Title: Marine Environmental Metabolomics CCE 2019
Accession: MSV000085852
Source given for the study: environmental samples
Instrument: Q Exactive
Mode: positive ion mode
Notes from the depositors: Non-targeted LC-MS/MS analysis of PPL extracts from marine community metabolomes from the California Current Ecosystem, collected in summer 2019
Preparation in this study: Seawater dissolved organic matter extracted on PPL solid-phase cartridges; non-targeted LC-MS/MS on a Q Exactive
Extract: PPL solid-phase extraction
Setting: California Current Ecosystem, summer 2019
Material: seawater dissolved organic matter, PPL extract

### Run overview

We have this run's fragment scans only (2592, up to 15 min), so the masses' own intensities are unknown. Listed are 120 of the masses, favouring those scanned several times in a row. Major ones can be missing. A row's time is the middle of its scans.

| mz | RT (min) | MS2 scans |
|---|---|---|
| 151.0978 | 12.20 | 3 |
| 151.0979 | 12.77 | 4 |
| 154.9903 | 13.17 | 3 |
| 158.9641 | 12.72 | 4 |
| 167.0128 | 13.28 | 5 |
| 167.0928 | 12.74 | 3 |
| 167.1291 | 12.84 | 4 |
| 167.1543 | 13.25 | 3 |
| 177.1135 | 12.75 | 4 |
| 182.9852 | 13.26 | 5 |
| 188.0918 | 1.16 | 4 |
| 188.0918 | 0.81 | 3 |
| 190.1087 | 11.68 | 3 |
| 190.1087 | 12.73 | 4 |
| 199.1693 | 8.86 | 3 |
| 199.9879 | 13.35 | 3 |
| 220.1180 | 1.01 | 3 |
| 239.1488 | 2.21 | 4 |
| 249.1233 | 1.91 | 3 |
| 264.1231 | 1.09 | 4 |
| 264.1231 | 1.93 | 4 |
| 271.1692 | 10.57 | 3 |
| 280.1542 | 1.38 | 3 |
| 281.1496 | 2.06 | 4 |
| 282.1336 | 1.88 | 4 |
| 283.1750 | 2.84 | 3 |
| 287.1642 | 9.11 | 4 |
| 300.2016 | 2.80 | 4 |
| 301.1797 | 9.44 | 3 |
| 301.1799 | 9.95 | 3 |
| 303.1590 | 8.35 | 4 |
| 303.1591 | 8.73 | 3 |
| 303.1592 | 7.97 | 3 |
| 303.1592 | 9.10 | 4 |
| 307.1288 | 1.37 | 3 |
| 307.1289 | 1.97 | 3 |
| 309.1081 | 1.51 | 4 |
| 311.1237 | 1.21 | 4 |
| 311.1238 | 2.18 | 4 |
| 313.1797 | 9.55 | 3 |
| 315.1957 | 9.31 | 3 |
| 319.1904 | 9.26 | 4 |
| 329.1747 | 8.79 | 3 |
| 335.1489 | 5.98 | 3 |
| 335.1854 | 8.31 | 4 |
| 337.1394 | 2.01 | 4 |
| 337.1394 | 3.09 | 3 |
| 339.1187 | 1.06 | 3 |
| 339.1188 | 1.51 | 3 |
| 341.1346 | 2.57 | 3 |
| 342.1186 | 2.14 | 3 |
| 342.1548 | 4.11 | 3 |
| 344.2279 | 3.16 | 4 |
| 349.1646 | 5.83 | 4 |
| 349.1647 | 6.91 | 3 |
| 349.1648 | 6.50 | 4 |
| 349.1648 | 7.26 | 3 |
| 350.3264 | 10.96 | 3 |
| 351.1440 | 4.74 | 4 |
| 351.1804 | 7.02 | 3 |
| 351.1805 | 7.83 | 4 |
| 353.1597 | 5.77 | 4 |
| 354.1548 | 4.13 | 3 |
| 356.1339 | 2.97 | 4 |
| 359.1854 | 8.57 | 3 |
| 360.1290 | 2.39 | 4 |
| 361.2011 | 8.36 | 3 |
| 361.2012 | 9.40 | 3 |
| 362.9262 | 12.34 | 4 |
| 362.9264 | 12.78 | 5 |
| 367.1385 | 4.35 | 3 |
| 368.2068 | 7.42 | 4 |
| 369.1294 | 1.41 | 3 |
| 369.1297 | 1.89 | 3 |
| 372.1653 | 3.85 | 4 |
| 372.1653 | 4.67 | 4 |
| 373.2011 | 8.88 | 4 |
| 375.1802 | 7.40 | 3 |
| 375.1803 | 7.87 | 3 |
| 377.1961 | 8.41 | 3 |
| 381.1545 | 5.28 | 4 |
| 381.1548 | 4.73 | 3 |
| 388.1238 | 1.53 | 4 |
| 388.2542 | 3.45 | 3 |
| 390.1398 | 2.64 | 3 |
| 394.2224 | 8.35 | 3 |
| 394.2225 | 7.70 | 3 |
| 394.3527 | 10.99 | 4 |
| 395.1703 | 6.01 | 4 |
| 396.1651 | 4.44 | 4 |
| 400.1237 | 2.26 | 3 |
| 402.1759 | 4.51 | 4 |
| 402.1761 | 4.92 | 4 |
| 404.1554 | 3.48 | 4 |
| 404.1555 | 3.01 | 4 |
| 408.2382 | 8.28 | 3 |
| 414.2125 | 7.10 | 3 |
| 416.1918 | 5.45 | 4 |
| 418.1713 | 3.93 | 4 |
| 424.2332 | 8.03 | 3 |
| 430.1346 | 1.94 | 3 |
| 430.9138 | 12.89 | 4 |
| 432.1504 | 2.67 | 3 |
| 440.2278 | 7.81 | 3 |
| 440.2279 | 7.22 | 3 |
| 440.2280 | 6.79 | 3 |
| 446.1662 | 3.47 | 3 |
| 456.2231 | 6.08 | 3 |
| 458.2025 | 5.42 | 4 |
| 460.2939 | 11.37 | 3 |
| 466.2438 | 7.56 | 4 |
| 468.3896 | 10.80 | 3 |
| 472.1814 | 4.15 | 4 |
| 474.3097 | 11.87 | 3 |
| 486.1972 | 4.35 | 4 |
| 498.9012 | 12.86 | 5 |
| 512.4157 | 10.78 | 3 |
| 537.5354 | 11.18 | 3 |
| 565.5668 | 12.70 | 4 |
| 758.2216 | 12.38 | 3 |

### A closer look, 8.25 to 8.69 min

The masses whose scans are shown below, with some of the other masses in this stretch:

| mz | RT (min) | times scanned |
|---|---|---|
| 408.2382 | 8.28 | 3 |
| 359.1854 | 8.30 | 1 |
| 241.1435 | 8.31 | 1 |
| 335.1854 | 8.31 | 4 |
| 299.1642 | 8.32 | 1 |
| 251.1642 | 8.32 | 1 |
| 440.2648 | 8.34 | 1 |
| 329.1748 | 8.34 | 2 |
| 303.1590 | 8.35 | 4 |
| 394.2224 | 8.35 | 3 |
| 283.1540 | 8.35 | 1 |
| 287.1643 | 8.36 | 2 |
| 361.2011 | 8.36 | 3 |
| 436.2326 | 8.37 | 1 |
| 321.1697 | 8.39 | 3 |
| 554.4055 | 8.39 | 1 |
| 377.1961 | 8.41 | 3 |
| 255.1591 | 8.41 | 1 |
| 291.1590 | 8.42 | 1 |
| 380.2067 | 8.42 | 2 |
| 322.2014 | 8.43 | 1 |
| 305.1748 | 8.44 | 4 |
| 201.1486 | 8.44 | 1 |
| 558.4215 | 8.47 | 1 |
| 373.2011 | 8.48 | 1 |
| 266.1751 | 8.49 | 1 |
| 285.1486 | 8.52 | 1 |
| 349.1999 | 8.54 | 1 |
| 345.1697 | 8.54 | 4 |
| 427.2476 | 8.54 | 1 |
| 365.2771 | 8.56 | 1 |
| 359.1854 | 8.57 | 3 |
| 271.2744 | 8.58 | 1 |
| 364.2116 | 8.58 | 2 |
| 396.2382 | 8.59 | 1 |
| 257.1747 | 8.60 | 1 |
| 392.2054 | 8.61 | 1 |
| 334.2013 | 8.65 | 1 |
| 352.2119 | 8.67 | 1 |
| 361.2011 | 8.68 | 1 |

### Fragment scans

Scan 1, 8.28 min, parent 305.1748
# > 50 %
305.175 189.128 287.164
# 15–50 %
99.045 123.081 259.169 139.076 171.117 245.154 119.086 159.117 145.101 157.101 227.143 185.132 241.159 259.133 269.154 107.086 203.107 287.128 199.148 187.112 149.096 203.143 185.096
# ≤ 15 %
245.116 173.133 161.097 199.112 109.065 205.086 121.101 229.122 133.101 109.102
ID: Ion formula C18H25O4+; adduct and structure open. Estimated probability 1.00.

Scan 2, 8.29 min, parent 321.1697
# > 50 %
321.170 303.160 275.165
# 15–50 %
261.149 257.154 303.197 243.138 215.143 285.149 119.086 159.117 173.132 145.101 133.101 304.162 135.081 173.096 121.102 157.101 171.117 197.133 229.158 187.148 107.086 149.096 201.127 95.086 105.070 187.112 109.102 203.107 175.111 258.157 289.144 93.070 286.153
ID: Assigned ions: 303.160 C18H23O4+, 275.165 C17H23O3+, 261.149 C16H21O3+, 257.154 C17H21O2+. Ion C18H25O5+, likely [M+H]+ of C18H24O5; structure open. Estimated probability 0.89.

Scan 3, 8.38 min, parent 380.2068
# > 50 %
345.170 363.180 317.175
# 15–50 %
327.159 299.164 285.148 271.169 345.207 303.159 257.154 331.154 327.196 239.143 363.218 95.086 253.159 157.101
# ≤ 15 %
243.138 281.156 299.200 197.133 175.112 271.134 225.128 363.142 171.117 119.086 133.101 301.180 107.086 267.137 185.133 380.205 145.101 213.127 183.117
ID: Assigned ions: 303.159 C18H23O4+, 271.169 C18H23O2+, 257.154 C17H21O2+, 95.086 C7H11+. Ion C20H30NO6+, likely [M+NH4]+ of C20H26O6; structure open.

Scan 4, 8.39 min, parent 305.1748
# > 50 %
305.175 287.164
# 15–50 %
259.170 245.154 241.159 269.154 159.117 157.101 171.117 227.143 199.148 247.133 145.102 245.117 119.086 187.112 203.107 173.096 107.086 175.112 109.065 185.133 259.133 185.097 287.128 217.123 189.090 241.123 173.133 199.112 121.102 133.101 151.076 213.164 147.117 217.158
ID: Ion formula C18H25O4+; adduct and structure open. Estimated probability 1.00.

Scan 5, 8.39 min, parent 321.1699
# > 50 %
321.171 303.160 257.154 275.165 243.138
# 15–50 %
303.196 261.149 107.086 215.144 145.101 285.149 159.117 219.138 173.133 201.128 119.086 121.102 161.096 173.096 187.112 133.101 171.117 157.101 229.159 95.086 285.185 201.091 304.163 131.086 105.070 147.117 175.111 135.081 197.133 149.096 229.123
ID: Assigned ions: 303.160 C18H23O4+, 275.165 C17H23O3+, 257.154 C17H21O2+. Ion C18H25O5+, likely [M+H]+ of C18H24O5; structure open. Estimated probability 0.90.

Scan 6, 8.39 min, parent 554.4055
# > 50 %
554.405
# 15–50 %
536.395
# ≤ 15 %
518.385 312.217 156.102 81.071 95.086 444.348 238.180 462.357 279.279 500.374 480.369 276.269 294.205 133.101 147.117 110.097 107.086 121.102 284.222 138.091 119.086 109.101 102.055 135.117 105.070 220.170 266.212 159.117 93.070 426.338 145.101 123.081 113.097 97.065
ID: Ion C31H56NO7+, likely [M+H]+ of C31H55NO7; structure open. Estimated probability 0.88.

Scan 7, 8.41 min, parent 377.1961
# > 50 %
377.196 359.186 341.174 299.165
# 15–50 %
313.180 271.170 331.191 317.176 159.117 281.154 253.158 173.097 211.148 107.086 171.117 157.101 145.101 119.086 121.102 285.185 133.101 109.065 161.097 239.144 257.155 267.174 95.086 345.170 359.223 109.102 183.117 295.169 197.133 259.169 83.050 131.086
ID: Fragments: 359.186 C21H27O5+, 313.180 C20H25O3+, 299.165 C19H23O3+, 271.170 C18H23O2+. Ion C21H29O6+, likely [M+H]+ of C21H28O6; structure open. Estimated probability 0.94.

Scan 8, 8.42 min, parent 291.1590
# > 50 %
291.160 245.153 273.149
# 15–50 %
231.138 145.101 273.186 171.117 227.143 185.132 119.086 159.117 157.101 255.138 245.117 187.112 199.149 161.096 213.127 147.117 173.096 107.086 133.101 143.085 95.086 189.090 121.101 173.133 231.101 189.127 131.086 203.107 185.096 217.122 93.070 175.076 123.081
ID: Ion formula C17H23O4+; adduct and structure open. Estimated probability 0.99.

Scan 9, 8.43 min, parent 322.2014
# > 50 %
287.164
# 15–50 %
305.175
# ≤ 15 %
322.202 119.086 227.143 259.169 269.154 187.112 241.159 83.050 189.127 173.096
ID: Ion C18H28NO4+, likely [M+NH4]+ of C18H24O4; structure open.

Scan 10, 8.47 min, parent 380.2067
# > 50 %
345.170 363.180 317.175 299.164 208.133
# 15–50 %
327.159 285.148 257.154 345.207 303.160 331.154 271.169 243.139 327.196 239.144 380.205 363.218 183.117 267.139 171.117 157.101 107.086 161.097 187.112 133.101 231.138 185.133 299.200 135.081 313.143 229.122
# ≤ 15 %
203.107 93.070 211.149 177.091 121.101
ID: Assigned ions: 331.154 C19H23O5+, 303.160 C18H23O4+, 299.164 C19H23O3+, 208.133 C12H18NO2+. Ion formula C20H30NO6+; adduct and structure open. Estimated probability 1.00.

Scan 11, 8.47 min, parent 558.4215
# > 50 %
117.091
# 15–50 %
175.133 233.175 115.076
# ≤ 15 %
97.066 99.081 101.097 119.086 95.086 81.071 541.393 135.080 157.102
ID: [M+NH4]+ of C27H56O10; best candidate, uncertain: PPG (9), CC(O)COC(C)COC(C)COC(C)COC(C)COC(C)COC(C)COC(C)COC(C)CO. Estimated probability 0.64. Class: Organooxygen compounds.
Possible structures for C27H56O10 [M+NH4]+ (probability):
  0.64 PPG (9), CC(O)COC(C)COC(C)COC(C)COC(C)COC(C)COC(C)COC(C)COC(C)CO
  0.36 none of these

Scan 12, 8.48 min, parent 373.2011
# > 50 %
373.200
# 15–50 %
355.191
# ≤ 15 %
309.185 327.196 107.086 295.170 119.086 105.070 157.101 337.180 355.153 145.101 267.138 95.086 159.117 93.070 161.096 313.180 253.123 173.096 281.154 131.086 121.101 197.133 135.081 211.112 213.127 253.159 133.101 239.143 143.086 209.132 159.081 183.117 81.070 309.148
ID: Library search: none. Formula: undetermined. Precursor loses CH2O2 to 327.196, CH2O2 + H2O to 309.185. Fragments with one fitting formula: 159.117 C12H15+, 119.086 C9H11+, 107.086 C8H11+, 105.070 C8H9+, 95.086 C7H11+.

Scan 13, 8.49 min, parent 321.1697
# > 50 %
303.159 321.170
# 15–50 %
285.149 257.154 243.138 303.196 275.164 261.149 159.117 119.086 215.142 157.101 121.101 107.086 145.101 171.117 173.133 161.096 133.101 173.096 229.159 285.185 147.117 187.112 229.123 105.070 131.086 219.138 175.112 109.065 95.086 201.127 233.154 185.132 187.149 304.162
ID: Ion C18H25O5+, likely [M+H]+ of C18H24O5; structure open. Estimated probability 0.89.

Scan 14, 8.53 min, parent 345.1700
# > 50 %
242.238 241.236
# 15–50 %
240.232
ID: Ion formula C20H25O5+; adduct and structure open. This scan alone may not settle the call. Some main peaks are unassigned, so the spectrum may be mixed.

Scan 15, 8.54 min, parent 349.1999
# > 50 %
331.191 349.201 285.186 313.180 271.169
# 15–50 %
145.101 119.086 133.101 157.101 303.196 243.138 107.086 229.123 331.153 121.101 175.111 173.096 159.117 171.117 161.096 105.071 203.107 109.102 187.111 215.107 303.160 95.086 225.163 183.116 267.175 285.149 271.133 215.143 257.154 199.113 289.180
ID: Ion C20H29O5+, likely [M+H]+ of C20H28O5; structure open. Estimated probability 0.85.

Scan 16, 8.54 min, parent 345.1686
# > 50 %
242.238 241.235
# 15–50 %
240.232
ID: Tentative composition C20H25O5+. This scan alone may not settle the call. Some main peaks are unassigned, so the spectrum may be mixed.

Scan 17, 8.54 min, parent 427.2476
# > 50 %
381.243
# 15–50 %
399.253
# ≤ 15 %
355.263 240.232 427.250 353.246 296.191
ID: Tentative composition C26H35O5+. This scan alone may not settle the call. Estimated probability 0.87.

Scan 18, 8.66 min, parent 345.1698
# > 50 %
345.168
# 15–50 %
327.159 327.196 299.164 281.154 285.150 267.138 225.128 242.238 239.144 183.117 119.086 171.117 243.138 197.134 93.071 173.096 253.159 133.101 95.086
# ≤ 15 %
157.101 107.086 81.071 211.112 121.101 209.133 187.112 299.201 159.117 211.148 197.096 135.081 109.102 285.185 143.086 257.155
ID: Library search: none. Formula: undetermined. Precursor loses CH2O2 to 299.164, C2H4O2 to 285.150, CH2O2 + H2O to 281.154, C6H10O5 to 183.117. Fragments with one fitting formula: 171.117 C13H15+, 133.101 C10H13+, 119.086 C9H11+, 95.086 C7H11+, 93.071 C7H9+.

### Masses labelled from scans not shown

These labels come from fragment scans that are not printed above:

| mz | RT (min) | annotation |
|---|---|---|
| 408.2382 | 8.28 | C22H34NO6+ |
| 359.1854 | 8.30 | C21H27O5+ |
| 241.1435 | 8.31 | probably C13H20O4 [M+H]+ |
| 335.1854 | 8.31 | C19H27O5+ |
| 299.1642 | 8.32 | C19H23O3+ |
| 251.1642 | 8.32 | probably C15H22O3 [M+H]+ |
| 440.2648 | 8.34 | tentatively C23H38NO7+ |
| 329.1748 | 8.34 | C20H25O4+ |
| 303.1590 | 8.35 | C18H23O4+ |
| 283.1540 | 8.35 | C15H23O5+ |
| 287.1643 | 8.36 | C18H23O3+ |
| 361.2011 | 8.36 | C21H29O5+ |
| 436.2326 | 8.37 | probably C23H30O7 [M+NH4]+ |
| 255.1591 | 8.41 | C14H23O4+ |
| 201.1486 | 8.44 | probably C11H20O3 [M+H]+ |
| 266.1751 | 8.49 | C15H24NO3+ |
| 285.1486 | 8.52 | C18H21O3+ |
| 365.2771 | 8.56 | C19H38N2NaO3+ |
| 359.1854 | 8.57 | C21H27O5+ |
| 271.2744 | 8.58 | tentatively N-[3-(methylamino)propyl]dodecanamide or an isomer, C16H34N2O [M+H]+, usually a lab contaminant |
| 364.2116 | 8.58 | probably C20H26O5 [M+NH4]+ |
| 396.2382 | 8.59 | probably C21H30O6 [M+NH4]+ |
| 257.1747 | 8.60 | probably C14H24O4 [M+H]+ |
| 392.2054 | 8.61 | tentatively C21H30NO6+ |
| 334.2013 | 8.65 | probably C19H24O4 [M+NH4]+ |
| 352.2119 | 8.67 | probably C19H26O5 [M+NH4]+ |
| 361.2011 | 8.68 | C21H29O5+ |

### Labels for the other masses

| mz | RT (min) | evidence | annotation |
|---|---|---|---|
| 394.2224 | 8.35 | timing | probably [M+NH4]+ of the molecule that gives 377.1961 (C21H28O6) |
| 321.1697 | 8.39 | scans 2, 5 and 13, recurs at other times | probably C18H24O5 [M+H]+ (perhaps background, or a peak's tail) |
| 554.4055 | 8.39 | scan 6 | probably C31H55NO7 [M+H]+ |
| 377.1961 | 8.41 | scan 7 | probably C21H28O6 [M+H]+ |
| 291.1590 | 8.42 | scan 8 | C17H23O4+ |
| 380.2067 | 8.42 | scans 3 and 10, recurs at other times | probably C20H26O6 [M+NH4]+ (perhaps background, or a peak's tail) |
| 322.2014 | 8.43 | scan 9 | probably C18H24O4 [M+NH4]+ |
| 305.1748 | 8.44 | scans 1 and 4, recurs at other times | C18H25O4+ (perhaps background, or a peak's tail) |
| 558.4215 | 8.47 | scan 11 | tentatively PPG (9), C27H56O10 [M+NH4]+, usually a lab contaminant |
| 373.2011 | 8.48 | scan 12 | unknown |
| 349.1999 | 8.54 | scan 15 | probably C20H28O5 [M+H]+ |
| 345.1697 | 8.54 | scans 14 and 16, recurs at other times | probably C20H25O5+ (the spectrum may be mixed) (perhaps background, or a peak's tail) |
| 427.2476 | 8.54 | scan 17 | tentatively C26H35O5+ |

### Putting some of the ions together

- At 8.41 min, 2 masses probably come from one molecule, C21H28O6: 377.1961 [M+H]+ and 394.2224 [M+NH4]+.